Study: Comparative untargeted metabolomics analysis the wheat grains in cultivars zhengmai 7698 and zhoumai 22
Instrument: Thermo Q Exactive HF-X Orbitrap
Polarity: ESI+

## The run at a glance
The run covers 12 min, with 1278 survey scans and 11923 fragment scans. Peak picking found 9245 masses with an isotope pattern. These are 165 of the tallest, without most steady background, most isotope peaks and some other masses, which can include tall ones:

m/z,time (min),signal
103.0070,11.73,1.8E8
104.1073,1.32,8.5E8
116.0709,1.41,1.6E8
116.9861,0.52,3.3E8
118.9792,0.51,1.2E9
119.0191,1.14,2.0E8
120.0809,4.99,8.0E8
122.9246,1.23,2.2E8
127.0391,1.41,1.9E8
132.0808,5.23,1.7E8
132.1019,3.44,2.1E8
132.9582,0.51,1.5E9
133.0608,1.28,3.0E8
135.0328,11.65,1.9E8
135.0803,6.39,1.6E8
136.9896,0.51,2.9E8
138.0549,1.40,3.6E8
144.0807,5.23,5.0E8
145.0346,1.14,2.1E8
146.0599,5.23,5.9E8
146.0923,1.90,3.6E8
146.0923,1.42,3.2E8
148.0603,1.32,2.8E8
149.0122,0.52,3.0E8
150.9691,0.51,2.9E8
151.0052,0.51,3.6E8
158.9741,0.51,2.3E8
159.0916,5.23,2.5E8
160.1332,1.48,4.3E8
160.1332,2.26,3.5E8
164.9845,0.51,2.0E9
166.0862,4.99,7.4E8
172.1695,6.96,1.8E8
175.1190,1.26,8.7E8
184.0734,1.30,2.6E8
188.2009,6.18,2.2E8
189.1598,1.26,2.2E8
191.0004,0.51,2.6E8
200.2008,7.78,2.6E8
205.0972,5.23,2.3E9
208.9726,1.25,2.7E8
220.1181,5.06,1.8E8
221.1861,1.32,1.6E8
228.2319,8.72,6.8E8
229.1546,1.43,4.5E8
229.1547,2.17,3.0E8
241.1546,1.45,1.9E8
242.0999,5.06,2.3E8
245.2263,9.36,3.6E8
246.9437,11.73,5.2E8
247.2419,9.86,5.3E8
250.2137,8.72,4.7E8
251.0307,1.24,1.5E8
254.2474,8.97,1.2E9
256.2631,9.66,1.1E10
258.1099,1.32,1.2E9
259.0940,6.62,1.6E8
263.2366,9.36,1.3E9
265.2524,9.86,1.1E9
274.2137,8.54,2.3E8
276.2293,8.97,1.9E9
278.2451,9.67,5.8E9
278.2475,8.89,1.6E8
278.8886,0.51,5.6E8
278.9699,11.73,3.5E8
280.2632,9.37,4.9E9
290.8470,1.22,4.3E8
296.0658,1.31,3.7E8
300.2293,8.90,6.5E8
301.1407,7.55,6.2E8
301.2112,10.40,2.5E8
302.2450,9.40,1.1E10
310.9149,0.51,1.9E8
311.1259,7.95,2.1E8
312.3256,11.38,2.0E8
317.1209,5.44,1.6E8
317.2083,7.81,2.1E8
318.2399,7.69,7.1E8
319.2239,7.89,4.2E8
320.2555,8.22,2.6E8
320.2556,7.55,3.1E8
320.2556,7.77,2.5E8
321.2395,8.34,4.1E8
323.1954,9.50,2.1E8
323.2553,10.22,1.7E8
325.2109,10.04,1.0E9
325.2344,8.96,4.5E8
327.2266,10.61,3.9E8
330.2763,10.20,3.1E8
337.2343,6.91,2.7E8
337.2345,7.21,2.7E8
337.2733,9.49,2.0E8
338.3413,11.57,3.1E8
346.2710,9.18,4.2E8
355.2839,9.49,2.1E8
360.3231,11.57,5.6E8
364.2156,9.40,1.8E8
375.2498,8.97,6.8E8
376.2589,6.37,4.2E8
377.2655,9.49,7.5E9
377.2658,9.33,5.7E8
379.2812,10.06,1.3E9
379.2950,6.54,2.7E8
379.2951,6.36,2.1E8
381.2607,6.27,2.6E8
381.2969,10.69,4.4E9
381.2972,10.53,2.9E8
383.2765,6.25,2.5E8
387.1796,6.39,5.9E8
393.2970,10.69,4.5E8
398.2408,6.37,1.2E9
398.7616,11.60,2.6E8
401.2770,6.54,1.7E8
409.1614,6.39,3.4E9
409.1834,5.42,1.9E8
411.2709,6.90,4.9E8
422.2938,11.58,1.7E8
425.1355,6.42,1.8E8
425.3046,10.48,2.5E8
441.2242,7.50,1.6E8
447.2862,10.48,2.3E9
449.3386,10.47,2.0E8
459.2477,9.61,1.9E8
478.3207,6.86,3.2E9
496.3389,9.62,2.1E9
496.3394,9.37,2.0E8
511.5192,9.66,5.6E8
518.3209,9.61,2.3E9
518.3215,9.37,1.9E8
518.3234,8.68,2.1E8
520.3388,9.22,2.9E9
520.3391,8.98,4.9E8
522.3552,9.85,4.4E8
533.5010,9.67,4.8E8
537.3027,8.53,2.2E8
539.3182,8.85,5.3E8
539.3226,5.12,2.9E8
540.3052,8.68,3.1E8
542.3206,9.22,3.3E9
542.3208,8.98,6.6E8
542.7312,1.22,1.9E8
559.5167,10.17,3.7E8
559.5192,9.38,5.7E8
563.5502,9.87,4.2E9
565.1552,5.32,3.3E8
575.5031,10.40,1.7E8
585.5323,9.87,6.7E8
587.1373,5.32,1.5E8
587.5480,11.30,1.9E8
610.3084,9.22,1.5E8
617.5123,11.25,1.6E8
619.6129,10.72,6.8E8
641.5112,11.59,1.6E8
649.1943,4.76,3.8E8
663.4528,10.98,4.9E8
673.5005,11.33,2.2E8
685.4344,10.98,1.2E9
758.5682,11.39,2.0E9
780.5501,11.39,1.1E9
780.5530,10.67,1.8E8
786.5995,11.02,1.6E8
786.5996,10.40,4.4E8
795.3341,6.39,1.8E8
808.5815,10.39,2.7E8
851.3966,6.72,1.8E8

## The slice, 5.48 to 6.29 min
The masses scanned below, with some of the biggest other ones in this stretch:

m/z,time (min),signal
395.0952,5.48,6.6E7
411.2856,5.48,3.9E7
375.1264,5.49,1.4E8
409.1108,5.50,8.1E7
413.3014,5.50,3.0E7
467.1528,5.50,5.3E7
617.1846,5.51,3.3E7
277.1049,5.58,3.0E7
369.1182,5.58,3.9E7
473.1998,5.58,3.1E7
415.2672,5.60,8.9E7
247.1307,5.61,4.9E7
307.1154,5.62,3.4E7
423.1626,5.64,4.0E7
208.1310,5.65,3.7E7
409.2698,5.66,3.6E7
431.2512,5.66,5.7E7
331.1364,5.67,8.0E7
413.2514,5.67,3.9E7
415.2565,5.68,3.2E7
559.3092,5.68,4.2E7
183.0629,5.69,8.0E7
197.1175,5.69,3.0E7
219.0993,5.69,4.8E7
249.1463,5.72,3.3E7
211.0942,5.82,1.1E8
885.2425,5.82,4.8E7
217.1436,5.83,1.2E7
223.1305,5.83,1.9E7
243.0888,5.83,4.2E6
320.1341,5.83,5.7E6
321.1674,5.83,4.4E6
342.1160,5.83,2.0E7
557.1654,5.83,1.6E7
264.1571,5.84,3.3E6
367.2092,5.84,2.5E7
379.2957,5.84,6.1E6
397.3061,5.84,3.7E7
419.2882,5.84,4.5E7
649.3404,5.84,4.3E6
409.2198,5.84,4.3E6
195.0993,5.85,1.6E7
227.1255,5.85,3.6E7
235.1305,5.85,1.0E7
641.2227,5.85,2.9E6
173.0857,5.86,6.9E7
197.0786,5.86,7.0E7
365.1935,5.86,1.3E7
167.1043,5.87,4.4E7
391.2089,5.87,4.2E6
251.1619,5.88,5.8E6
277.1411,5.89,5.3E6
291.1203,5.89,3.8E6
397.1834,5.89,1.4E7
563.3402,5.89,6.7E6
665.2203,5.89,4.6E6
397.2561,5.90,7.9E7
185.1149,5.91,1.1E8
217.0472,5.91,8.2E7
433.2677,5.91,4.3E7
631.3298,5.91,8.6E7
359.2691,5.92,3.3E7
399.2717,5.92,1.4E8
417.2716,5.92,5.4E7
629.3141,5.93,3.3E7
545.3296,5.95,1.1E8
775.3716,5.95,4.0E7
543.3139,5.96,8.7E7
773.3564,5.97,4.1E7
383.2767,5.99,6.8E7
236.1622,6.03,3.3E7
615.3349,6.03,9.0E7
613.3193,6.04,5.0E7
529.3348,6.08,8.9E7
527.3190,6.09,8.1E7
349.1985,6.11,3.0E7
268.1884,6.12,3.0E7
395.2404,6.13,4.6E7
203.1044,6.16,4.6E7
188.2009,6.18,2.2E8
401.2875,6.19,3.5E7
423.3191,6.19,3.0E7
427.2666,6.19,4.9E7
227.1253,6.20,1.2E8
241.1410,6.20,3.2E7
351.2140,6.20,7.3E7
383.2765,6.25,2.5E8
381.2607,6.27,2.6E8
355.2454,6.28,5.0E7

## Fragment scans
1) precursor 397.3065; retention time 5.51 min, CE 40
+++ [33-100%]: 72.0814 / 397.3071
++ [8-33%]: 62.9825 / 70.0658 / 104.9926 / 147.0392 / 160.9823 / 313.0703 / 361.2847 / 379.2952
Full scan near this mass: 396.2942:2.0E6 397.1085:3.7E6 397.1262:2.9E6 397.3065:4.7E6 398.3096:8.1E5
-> C22H41N2O4+; most likely C22H40N2O4 as [M+H]+. No structure assigned. The spectrum may be mixed.
Annotated peaks: 397.3071 = C22H41N2O4+ precursor | 379.2952 = C22H39N2O3+ loss of H2O | 361.2847 = C22H37N2O2+ loss of 2 H2O | 72.0814 = C4H10N+ | 70.0658 = C4H8N+

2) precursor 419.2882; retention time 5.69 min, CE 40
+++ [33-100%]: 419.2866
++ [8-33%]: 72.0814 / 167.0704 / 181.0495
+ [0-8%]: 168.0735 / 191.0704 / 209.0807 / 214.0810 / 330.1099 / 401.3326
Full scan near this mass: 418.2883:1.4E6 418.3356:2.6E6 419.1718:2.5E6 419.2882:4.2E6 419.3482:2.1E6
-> Comes out with scan 1, and together they fit one molecule, C22H40N2O4, as [M+H]+ there and [M+Na]+ here. The ion is then C22H40N2NaO4+.
Annotated peaks: 419.2866 = C22H40N2NaO4+ precursor | 209.0807 = C11H13O4+ | 191.0704 = C11H11O3+ | 181.0495 = C9H9O4+ | 167.0704 = C9H11O3+ | 72.0814 = C4H10N+

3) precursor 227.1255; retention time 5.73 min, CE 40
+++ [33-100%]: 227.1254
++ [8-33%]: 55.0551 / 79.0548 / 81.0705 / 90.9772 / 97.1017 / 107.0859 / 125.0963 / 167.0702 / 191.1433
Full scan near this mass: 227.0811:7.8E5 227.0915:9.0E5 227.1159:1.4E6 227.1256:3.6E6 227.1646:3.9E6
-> By mass alone: 97.1017 C7H13+, 55.0551 C4H7+. The spectrum may be mixed.

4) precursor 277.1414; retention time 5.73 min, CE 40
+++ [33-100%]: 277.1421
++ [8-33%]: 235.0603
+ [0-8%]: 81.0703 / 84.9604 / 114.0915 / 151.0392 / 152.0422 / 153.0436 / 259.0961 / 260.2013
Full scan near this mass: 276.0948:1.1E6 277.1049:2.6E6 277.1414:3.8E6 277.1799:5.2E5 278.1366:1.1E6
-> The ion is C14H22NaO4+. A better scan would help confirm this. The spectrum may be mixed.

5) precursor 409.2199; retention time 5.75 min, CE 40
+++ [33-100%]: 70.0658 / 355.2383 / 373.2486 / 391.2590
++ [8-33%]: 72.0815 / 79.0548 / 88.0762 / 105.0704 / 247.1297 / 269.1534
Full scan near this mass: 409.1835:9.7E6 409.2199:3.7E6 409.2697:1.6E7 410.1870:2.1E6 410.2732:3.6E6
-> By mass alone: 105.0704 C8H9+, 88.0762 C4H10NO+, 79.0548 C6H7+, 72.0815 C4H10N+, 70.0658 C4H8N+. Commonly read as 70.0658 (proline immonium), though other structures fit. The spectrum may be mixed.

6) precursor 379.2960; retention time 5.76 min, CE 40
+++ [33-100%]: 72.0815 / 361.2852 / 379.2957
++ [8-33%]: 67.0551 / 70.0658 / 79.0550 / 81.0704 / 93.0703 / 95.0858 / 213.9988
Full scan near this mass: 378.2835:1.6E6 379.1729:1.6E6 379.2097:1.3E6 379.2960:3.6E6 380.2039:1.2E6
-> This mass peaks at the same time as that of scan 1, and together they fit one molecule, C22H40N2O4, as [M+H]+ there and [M+H-H2O]+ here. So this ion is probably C22H39N2O3+.
Annotated peaks: 379.2957 = C22H39N2O3+ precursor | 361.2852 = C22H37N2O2+ loss of H2O | 95.0858 = C7H11+ | 93.0703 = C7H9+ | 81.0704 = C6H9+ | 79.0550 = C6H7+ | 72.0815 = C4H10N+ | 70.0658 = C4H8N+ | 67.0551 = C5H7+

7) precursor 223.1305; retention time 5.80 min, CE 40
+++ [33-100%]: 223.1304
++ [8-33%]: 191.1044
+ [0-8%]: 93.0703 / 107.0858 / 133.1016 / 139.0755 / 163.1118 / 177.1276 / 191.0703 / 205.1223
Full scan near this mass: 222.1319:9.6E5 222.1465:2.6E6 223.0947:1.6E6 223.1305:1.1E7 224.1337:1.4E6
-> C11H20NaO3+; most likely C11H20O3 as [M+Na]+. No structure assigned.
Annotated peaks: 223.1304 = C11H20NaO3+ precursor | 191.1044 = C10H16NaO2+ loss of CH4O | 163.1118 = C11H15O+ | 139.0755 = C8H11O2+ | 133.1016 = C10H13+ | 107.0858 = C8H11+ | 93.0703 = C7H9+

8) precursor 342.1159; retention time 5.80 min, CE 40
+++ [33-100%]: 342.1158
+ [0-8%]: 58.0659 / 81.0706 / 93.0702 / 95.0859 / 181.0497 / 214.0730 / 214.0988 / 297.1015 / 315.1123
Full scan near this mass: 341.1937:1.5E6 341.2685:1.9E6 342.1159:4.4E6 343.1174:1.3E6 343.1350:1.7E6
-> C13H21NNaO8+; most likely C13H21NO8 as [M+Na]+. No structure assigned. This ion alone may not settle the call.
Annotated peaks: 342.1158 = C13H21NNaO8+ precursor | 181.0497 = C9H9O4+ | 95.0859 = C7H11+ | 93.0702 = C7H9+ | 81.0706 = C6H9+ | 58.0659 = C3H8N+

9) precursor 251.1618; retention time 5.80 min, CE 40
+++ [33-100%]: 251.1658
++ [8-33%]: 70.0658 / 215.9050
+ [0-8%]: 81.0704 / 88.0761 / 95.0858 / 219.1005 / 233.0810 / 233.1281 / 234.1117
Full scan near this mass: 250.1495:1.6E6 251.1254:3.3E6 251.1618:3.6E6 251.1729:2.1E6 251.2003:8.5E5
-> By mass alone: 95.0858 C7H11+, 88.0761 C4H10NO+, 81.0704 C6H9+, 70.0658 C4H8N+. Commonly read as 70.0658 (proline immonium), though other structures fit. The spectrum may be mixed.

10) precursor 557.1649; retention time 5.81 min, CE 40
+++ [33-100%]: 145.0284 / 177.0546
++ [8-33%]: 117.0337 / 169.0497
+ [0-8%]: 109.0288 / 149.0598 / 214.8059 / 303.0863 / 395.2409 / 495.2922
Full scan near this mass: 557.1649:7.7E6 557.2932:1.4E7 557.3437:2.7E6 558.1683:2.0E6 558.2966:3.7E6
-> The ion is C28H29O12+.
Annotated peaks: 303.0863 = C16H15O6+ | 177.0546 = C10H9O3+ | 169.0497 = C8H9O4+ | 149.0598 = C9H9O2+ | 145.0284 = C9H5O2+ | 117.0337 = C8H5O+ | 109.0288 = C6H5O2+

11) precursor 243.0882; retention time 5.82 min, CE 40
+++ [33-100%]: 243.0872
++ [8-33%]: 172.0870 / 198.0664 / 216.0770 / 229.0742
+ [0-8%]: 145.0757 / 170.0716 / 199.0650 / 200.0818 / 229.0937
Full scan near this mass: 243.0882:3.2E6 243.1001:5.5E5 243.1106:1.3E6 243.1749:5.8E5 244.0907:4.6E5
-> [M+H]+ of C12H10N4O2. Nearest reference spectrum lumichrome, Cc1cc2nc3[nH]c(=O)[nH]c(=O)c3nc2cc1C; the fit is partial, so an isomer is as likely.
Annotated peaks: 243.0872 = C12H11N4O2+ precursor | 216.0770 = C11H10N3O2+ loss of HCN | 200.0818 = C11H10N3O+ loss of HNCO | 198.0664 = C11H8N3O+ loss of CH3NO | 172.0870 = C10H10N3+ loss of C2HNO2 | 170.0716 = C10H8N3+ loss of C2H3NO2 | 145.0757 = C9H9N2+ loss of C3H2N2O2

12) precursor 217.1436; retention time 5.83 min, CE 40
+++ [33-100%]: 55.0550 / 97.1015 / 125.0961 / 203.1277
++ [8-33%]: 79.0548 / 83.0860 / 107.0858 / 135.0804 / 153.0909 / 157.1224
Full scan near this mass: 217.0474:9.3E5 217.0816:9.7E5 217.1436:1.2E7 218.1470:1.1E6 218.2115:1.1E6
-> Tentatively Dimethyl azelate, COC(=O)CCCCCCCC(=O)OC (C11H20O4, [M+H]+). Class: Fatty Acyls.
Annotated peaks: 203.1277 = C10H19O4+ loss of CH2 | 157.1224 = C9H17O2+ loss of C2H4O2 | 153.0909 = C9H13O2+ | 135.0804 = C9H11O+ | 125.0961 = C8H13O+ loss of C3H8O3 | 107.0858 = C8H11+ | 97.1015 = C7H13+ loss of C4H8O4 | 83.0860 = C6H11+ loss of C5H10O4 | 79.0548 = C6H7+ | 55.0550 = C4H7+ loss of C7H14O4
Possible structures for C11H20O4 [M+H]+ (probability): Dimethyl azelate, COC(=O)CCCCCCCC(=O)OC (0.70) | 10-Methoxy-10-oxodecanoic acid, COC(=O)CCCCCCCCC(=O)O (0.04) | something else (0.26)

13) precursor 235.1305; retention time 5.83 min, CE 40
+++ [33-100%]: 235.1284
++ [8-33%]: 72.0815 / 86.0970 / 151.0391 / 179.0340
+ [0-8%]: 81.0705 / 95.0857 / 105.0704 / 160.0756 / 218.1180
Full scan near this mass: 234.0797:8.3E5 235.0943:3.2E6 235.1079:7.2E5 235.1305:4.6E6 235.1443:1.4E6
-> By mass alone: 95.0857 C7H11+, 86.0970 C5H12N+, 81.0705 C6H9+, 72.0815 C4H10N+. Commonly read as 86.0970 (leucine or isoleucine immonium), though other structures fit. The spectrum may be mixed.

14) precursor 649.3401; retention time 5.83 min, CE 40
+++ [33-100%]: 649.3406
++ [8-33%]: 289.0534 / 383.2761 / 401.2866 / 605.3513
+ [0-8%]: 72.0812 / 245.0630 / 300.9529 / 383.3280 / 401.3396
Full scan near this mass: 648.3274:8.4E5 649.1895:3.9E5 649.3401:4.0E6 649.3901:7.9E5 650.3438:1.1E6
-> Tentative composition C29H54NaO14+. This ion alone may not settle the call.
Annotated peaks: 649.3406 = C29H54NaO14+ precursor | 605.3513 = C28H54NaO12+ loss of CO2 | 401.3396 = C25H46NaO2+ | 401.2866 = C20H42NaO6+ | 383.3280 = C25H44NaO+ | 383.2761 = C20H40NaO5+ | 289.0534 = C9H14NaO9+ | 245.0630 = C8H14NaO7+

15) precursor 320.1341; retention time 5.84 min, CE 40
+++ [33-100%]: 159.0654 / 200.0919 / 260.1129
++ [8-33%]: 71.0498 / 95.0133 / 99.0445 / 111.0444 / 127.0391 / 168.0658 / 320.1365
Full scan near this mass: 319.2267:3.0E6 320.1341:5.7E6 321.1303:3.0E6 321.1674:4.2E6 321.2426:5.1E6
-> Elutes with scan 8, and together they fit one molecule, C13H21NO8, as [M+Na]+ there and [M+H]+ here. The ion is then C13H22NO8+.
Annotated peaks: 320.1365 = C13H22NO8+ precursor | 260.1129 = C11H18NO6+ loss of C2H4O2 | 200.0919 = C9H14NO4+ loss of C4H8O4 | 168.0658 = C8H10NO3+ loss of C5H12O5 | 159.0654 = C7H11O4+ loss of C6H11NO4 | 127.0391 = C6H7O3+ loss of C7H15NO5 | 111.0444 = C6H7O2+ | 99.0445 = C5H7O2+ | 95.0133 = C5H3O2+ | 71.0498 = C4H7O+

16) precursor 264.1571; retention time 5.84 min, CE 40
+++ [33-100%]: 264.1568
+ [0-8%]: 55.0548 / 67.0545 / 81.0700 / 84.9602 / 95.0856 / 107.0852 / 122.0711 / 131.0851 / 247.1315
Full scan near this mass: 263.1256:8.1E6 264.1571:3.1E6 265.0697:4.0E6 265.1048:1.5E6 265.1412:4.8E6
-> The ion is C13H23NNaO3+. This ion alone may not settle the call.
Annotated peaks: 264.1568 = C13H23NNaO3+ precursor | 247.1315 = C13H20NaO3+ loss of NH3 | 131.0851 = C10H11+ | 107.0852 = C8H11+ loss of C5H12NNaO3 | 95.0856 = C7H11+ loss of C6H12NNaO3 | 81.0700 = C6H9+ loss of C7H14NNaO3 | 67.0545 = C5H7+ loss of C8H16NNaO3 | 55.0548 = C4H7+

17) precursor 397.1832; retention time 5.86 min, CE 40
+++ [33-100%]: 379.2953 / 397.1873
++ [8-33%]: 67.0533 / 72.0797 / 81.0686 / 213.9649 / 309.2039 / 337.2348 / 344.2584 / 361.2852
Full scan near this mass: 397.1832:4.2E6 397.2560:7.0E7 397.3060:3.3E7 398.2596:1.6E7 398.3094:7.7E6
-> Tentative composition C18H30NaO8+. The call may need more than this one scan. The spectrum may be mixed.

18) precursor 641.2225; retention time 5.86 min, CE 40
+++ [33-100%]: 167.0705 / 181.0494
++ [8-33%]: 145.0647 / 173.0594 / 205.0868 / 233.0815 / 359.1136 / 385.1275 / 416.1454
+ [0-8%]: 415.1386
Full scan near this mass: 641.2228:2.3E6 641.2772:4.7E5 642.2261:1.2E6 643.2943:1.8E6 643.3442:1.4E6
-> C33H37O13+; most likely C33H36O13 as [M+H]+. No structure assigned.
Annotated peaks: 415.1386 = C22H23O8+ | 385.1275 = C21H21O7+ | 359.1136 = C19H19O7+ | 233.0815 = C13H13O4+ | 205.0868 = C12H13O3+ | 181.0494 = C9H9O4+ | 173.0594 = C11H9O2+ | 167.0705 = C9H11O3+ | 145.0647 = C10H9O+

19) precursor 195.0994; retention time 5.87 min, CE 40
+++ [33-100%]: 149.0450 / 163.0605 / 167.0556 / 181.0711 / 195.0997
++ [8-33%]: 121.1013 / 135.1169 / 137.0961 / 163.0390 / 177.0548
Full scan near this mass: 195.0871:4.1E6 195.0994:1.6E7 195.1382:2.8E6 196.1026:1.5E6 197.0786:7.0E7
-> Tentative composition C9H16NaO3+. Possibly formed in the source. Much of the strong signal is not assigned to this ion.

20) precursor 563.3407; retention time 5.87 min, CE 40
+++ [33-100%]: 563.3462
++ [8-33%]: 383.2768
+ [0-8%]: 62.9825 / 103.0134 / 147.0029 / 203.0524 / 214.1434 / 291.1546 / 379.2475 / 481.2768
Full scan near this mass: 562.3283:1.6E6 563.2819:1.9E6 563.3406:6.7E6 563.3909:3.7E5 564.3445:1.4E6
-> Tentative formulas, best first: C26H52N4O5PS+, score 0.29. Neutral losses: C6H12O6 to 383.2768.

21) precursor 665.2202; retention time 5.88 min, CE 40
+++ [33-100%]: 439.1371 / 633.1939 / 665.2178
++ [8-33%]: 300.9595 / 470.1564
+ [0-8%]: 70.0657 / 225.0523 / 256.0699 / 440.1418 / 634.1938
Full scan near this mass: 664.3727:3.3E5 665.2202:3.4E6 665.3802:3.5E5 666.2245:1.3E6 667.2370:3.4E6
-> C33H38NaO13+; most likely C33H38O13 as [M+Na]+. No structure assigned.
Annotated peaks: 665.2178 = C33H38NaO13+ precursor | 633.1939 = C32H34NaO12+ loss of CH4O | 439.1371 = C22H24NaO8+ | 225.0523 = C12H10NaO3+

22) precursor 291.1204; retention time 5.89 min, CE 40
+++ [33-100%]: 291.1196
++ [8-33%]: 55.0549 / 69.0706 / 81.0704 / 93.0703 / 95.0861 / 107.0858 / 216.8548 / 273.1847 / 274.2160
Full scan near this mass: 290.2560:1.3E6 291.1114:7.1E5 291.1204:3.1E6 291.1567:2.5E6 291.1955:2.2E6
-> C14H20NaO5+; most likely C14H20O5 as [M+Na]+. No structure assigned. The spectrum may be mixed.
Annotated peaks: 291.1196 = C14H20NaO5+ precursor | 107.0858 = C8H11+ loss of C6H9NaO5 | 95.0861 = C7H11+ loss of C7H9NaO5 | 93.0703 = C7H9+ loss of C7H11NaO5 | 81.0704 = C6H9+ | 69.0706 = C5H9+ | 55.0549 = C4H7+

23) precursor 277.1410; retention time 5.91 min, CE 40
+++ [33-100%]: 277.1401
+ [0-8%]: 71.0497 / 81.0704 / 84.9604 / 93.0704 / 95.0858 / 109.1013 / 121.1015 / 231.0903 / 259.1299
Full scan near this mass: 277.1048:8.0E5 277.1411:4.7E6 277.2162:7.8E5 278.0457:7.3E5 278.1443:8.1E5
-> C14H22NaO4+; most likely C14H22O4 as [M+Na]+. No structure assigned.
Annotated peaks: 277.1401 = C14H22NaO4+ precursor | 259.1299 = C14H20NaO3+ loss of H2O | 121.1015 = C9H13+ loss of C5H9NaO4 | 109.1013 = C8H13+ loss of C6H9NaO4 | 95.0858 = C7H11+ loss of C7H11NaO4 | 93.0704 = C7H9+ loss of C7H13NaO4 | 81.0704 = C6H9+ loss of C8H13NaO4 | 71.0497 = C4H7O+

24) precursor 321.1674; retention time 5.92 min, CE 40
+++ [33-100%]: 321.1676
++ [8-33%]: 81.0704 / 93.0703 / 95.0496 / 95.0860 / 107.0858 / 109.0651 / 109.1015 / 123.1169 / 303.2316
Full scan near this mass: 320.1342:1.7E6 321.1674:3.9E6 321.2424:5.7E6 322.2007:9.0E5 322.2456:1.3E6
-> C16H26NaO5+; most likely C16H26O5 as [M+Na]+. No structure assigned.
Annotated peaks: 321.1676 = C16H26NaO5+ precursor | 123.1169 = C9H15+ loss of C7H11NaO5 | 109.1015 = C8H13+ | 109.0651 = C7H9O+ | 107.0858 = C8H11+ | 95.0860 = C7H11+ | 95.0496 = C6H7O+ | 93.0703 = C7H9+ | 81.0704 = C6H9+

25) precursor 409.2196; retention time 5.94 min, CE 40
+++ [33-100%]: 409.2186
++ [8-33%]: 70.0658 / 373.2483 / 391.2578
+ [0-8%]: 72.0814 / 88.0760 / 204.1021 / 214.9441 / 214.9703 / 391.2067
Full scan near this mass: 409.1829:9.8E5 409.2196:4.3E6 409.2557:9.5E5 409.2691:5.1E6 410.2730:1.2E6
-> By mass alone: 88.0760 C4H10NO+, 72.0814 C4H10N+, 70.0658 C4H8N+. Commonly read as 70.0658 (proline immonium), though other structures fit. The spectrum may be mixed.

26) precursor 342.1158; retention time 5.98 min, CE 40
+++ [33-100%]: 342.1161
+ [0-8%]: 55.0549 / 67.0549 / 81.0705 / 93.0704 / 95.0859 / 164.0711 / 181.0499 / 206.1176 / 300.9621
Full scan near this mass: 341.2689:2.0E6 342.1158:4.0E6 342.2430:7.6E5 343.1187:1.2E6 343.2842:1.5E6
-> C13H21NNaO8+; most likely C13H21NO8 as [M+Na]+. No structure assigned. This ion alone may not settle the call.
Annotated peaks: 342.1161 = C13H21NNaO8+ precursor | 206.1176 = C12H16NO2+ | 181.0499 = C9H9O4+ | 164.0711 = C9H10NO2+ | 95.0859 = C7H11+ | 93.0704 = C7H9+ | 81.0705 = C6H9+ | 67.0549 = C5H7+ | 55.0549 = C4H7+

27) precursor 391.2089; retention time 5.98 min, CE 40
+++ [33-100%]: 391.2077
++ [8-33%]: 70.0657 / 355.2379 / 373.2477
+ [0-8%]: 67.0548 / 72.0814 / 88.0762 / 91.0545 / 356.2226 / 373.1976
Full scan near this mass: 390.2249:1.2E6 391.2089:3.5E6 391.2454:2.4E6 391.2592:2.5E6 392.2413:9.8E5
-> By mass alone: 91.0545 C7H7+, 88.0762 C4H10NO+, 72.0814 C4H10N+, 70.0657 C4H8N+, 67.0548 C5H7+. Commonly read as 91.0545 (benzyl or tropylium), 70.0657 (proline immonium), though other structures fit. The spectrum may be mixed.

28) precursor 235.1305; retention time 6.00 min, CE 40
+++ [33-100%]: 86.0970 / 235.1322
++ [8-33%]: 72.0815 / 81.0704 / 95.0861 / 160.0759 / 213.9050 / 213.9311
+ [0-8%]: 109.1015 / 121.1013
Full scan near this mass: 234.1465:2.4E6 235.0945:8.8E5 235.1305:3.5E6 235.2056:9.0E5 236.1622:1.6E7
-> By mass alone: 121.1013 C9H13+, 109.1015 C8H13+, 95.0861 C7H11+, 86.0970 C5H12N+, 81.0704 C6H9+, 72.0815 C4H10N+. Commonly read as 86.0970 (leucine or isoleucine immonium), though other structures fit. The spectrum may be mixed.

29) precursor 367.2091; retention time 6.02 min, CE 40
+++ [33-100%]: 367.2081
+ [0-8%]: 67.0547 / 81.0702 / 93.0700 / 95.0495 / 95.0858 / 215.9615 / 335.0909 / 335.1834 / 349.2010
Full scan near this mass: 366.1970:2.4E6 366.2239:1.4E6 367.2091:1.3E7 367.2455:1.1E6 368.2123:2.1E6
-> The ion is C18H32NaO6+. A better scan would help confirm this.
Annotated peaks: 367.2081 = C18H32NaO6+ precursor | 349.2010 = C18H30NaO5+ loss of H2O | 335.1834 = C17H28NaO5+ loss of CH4O | 95.0858 = C7H11+ | 95.0495 = C6H7O+ | 93.0700 = C7H9+ | 81.0702 = C6H9+ | 67.0547 = C5H7+
Possible structures for C18H32O6 [M+Na]+ (probability): delta14-10-PhytoF, CCC(O)C=CC1OC(C(O)CCCCCCCC(=O)O)CC1O (0.22) | Gliomasolide D, CC(O)CCCC1CCCCCC(O)CC(O)C(O)C=CC(=O)O1 (0.06) | something else (0.72)

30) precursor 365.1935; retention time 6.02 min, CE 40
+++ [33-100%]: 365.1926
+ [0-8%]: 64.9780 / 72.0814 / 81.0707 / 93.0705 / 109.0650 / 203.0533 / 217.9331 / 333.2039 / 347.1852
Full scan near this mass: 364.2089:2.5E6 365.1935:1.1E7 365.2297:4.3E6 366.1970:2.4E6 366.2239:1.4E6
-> C18H30NaO6+; most likely C18H30O6 as [M+Na]+. No structure assigned.
Annotated peaks: 365.1926 = C18H30NaO6+ precursor | 347.1852 = C18H28NaO5+ loss of H2O | 203.0533 = C6H12NaO6+ loss of C12H18 | 109.0650 = C7H9O+ | 93.0705 = C7H9+ | 81.0707 = C6H9+

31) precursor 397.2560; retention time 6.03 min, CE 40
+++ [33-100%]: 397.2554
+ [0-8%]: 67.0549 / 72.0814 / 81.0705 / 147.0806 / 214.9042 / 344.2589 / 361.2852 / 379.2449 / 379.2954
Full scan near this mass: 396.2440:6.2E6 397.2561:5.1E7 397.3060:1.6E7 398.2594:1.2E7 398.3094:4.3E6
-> By mass alone: 81.0705 C6H9+, 72.0814 C4H10N+, 67.0549 C5H7+.

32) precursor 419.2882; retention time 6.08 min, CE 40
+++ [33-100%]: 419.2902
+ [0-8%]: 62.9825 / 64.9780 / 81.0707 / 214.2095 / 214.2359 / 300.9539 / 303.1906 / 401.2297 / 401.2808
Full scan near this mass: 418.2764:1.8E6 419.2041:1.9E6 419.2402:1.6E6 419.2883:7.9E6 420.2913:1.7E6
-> This mass peaks at the same time as that of scan 1, and together they fit one molecule, C22H40N2O4, as [M+H]+ there and [M+Na]+ here. The ion is then C22H40N2NaO4+.

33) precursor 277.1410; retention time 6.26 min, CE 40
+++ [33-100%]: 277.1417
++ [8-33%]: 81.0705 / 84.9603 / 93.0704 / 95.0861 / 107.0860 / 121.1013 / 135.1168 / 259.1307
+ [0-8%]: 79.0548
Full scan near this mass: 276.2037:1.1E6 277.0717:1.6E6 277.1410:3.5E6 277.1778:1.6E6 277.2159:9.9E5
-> C14H22NaO4+; most likely C14H22O4 as [M+Na]+. No structure assigned. The spectrum may be mixed.
Annotated peaks: 277.1417 = C14H22NaO4+ precursor | 259.1307 = C14H20NaO3+ loss of H2O | 135.1168 = C10H15+ loss of C4H7NaO4 | 121.1013 = C9H13+ loss of C5H9NaO4 | 107.0860 = C8H11+ loss of C6H11NaO4 | 95.0861 = C7H11+ loss of C7H11NaO4 | 93.0704 = C7H9+ loss of C7H13NaO4 | 81.0705 = C6H9+ loss of C8H13NaO4 | 79.0548 = C6H7+ loss of C8H15NaO4

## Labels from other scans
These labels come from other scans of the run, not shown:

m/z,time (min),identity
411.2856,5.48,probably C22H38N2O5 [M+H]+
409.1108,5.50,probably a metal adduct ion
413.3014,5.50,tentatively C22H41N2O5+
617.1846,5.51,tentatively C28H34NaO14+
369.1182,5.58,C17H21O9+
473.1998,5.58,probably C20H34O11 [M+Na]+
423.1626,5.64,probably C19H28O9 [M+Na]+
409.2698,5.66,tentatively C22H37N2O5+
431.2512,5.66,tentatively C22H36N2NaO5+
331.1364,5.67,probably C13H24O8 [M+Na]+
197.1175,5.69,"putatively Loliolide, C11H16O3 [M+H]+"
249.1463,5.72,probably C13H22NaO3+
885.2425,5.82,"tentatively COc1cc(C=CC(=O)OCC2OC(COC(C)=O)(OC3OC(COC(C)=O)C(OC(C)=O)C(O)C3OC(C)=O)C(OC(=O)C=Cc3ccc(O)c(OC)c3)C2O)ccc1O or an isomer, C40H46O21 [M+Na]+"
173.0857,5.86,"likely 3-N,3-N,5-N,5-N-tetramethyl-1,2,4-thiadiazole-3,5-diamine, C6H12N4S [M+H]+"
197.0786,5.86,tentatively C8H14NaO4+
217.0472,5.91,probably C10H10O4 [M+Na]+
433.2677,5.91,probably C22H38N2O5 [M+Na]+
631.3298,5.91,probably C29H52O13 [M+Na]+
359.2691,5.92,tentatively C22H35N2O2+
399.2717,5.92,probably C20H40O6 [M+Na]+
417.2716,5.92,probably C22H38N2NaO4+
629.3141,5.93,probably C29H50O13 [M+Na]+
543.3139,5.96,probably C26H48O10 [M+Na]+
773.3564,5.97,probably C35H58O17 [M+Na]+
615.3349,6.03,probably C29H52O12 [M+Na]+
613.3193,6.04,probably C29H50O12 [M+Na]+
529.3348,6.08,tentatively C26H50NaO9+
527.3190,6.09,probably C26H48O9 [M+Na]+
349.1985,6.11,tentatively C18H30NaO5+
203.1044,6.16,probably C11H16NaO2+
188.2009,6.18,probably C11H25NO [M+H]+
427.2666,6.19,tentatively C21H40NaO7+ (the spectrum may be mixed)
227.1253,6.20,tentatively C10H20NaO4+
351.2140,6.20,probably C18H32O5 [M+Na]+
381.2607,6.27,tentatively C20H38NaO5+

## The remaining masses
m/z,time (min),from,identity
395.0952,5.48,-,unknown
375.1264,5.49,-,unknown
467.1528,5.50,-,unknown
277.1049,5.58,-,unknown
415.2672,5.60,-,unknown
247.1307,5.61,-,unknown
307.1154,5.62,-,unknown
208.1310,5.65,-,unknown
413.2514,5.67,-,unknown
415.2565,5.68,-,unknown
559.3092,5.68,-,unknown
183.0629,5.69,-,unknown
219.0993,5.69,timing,probably [M+Na]+ of the molecule that gives 197.1175 (putatively Loliolide)
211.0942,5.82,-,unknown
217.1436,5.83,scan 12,"tentatively Dimethyl azelate, C11H20O4 [M+H]+"
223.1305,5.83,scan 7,probably C11H20O3 [M+Na]+
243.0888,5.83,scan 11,"tentatively lumichrome or an isomer, C12H10N4O2 [M+H]+"
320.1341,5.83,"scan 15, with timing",probably [M+H]+ of the molecule that gives 342.1160 (C13H21NO8)
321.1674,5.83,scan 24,probably C16H26O5 [M+Na]+
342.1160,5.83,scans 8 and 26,probably C13H21NO8 [M+Na]+
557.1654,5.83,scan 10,C28H29O12+
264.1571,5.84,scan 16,probably C13H23NNaO3+
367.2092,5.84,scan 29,probably C18H32NaO6+
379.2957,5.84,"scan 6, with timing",probably [M+H-H2O]+ of the molecule that gives 397.3061 (C22H40N2O4)
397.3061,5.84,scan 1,probably C22H40N2O4 [M+H]+ (the spectrum may be mixed)
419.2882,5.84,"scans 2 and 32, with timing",probably [M+Na]+ of the molecule that gives 397.3061 (C22H40N2O4)
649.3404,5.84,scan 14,tentatively C29H54NaO14+
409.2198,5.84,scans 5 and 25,unknown
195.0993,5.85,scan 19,tentatively C9H16NaO3+ (the spectrum may be mixed)
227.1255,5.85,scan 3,unknown
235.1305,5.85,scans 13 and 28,unknown
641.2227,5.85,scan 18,probably C33H36O13 [M+H]+
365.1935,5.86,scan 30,probably C18H30O6 [M+Na]+
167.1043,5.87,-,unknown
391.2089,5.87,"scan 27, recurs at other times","unknown (perhaps background, or a peak's tail)"
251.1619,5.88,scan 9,unknown
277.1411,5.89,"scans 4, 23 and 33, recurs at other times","probably C14H22O4 [M+Na]+ (perhaps background, or a peak's tail)"
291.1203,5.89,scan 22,probably C14H20O5 [M+Na]+ (the spectrum may be mixed)
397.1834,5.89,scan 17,tentatively C18H30NaO8+ (the spectrum may be mixed)
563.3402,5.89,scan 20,unknown
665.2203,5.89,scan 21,probably C33H38O13 [M+Na]+
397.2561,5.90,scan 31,unknown
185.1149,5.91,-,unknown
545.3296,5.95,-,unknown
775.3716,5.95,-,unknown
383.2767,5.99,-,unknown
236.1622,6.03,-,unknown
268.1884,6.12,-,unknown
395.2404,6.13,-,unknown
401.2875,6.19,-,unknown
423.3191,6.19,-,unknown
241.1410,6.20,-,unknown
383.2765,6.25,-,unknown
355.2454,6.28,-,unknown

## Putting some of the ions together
- At 5.69 min, 2 masses probably come from one molecule, putatively Loliolide (C11H16O3): 197.1175 [M+H]+ and 219.0993 [M+Na]+.
- At 5.83 min, 2 masses probably come from one molecule, C13H21NO8: 342.1160 [M+Na]+ and 320.1341 [M+H]+.
- At 5.84 min, 3 masses probably come from one molecule, C22H40N2O4: 397.3061 [M+H]+, 419.2882 [M+Na]+ and 379.2957 [M+H-H2O]+.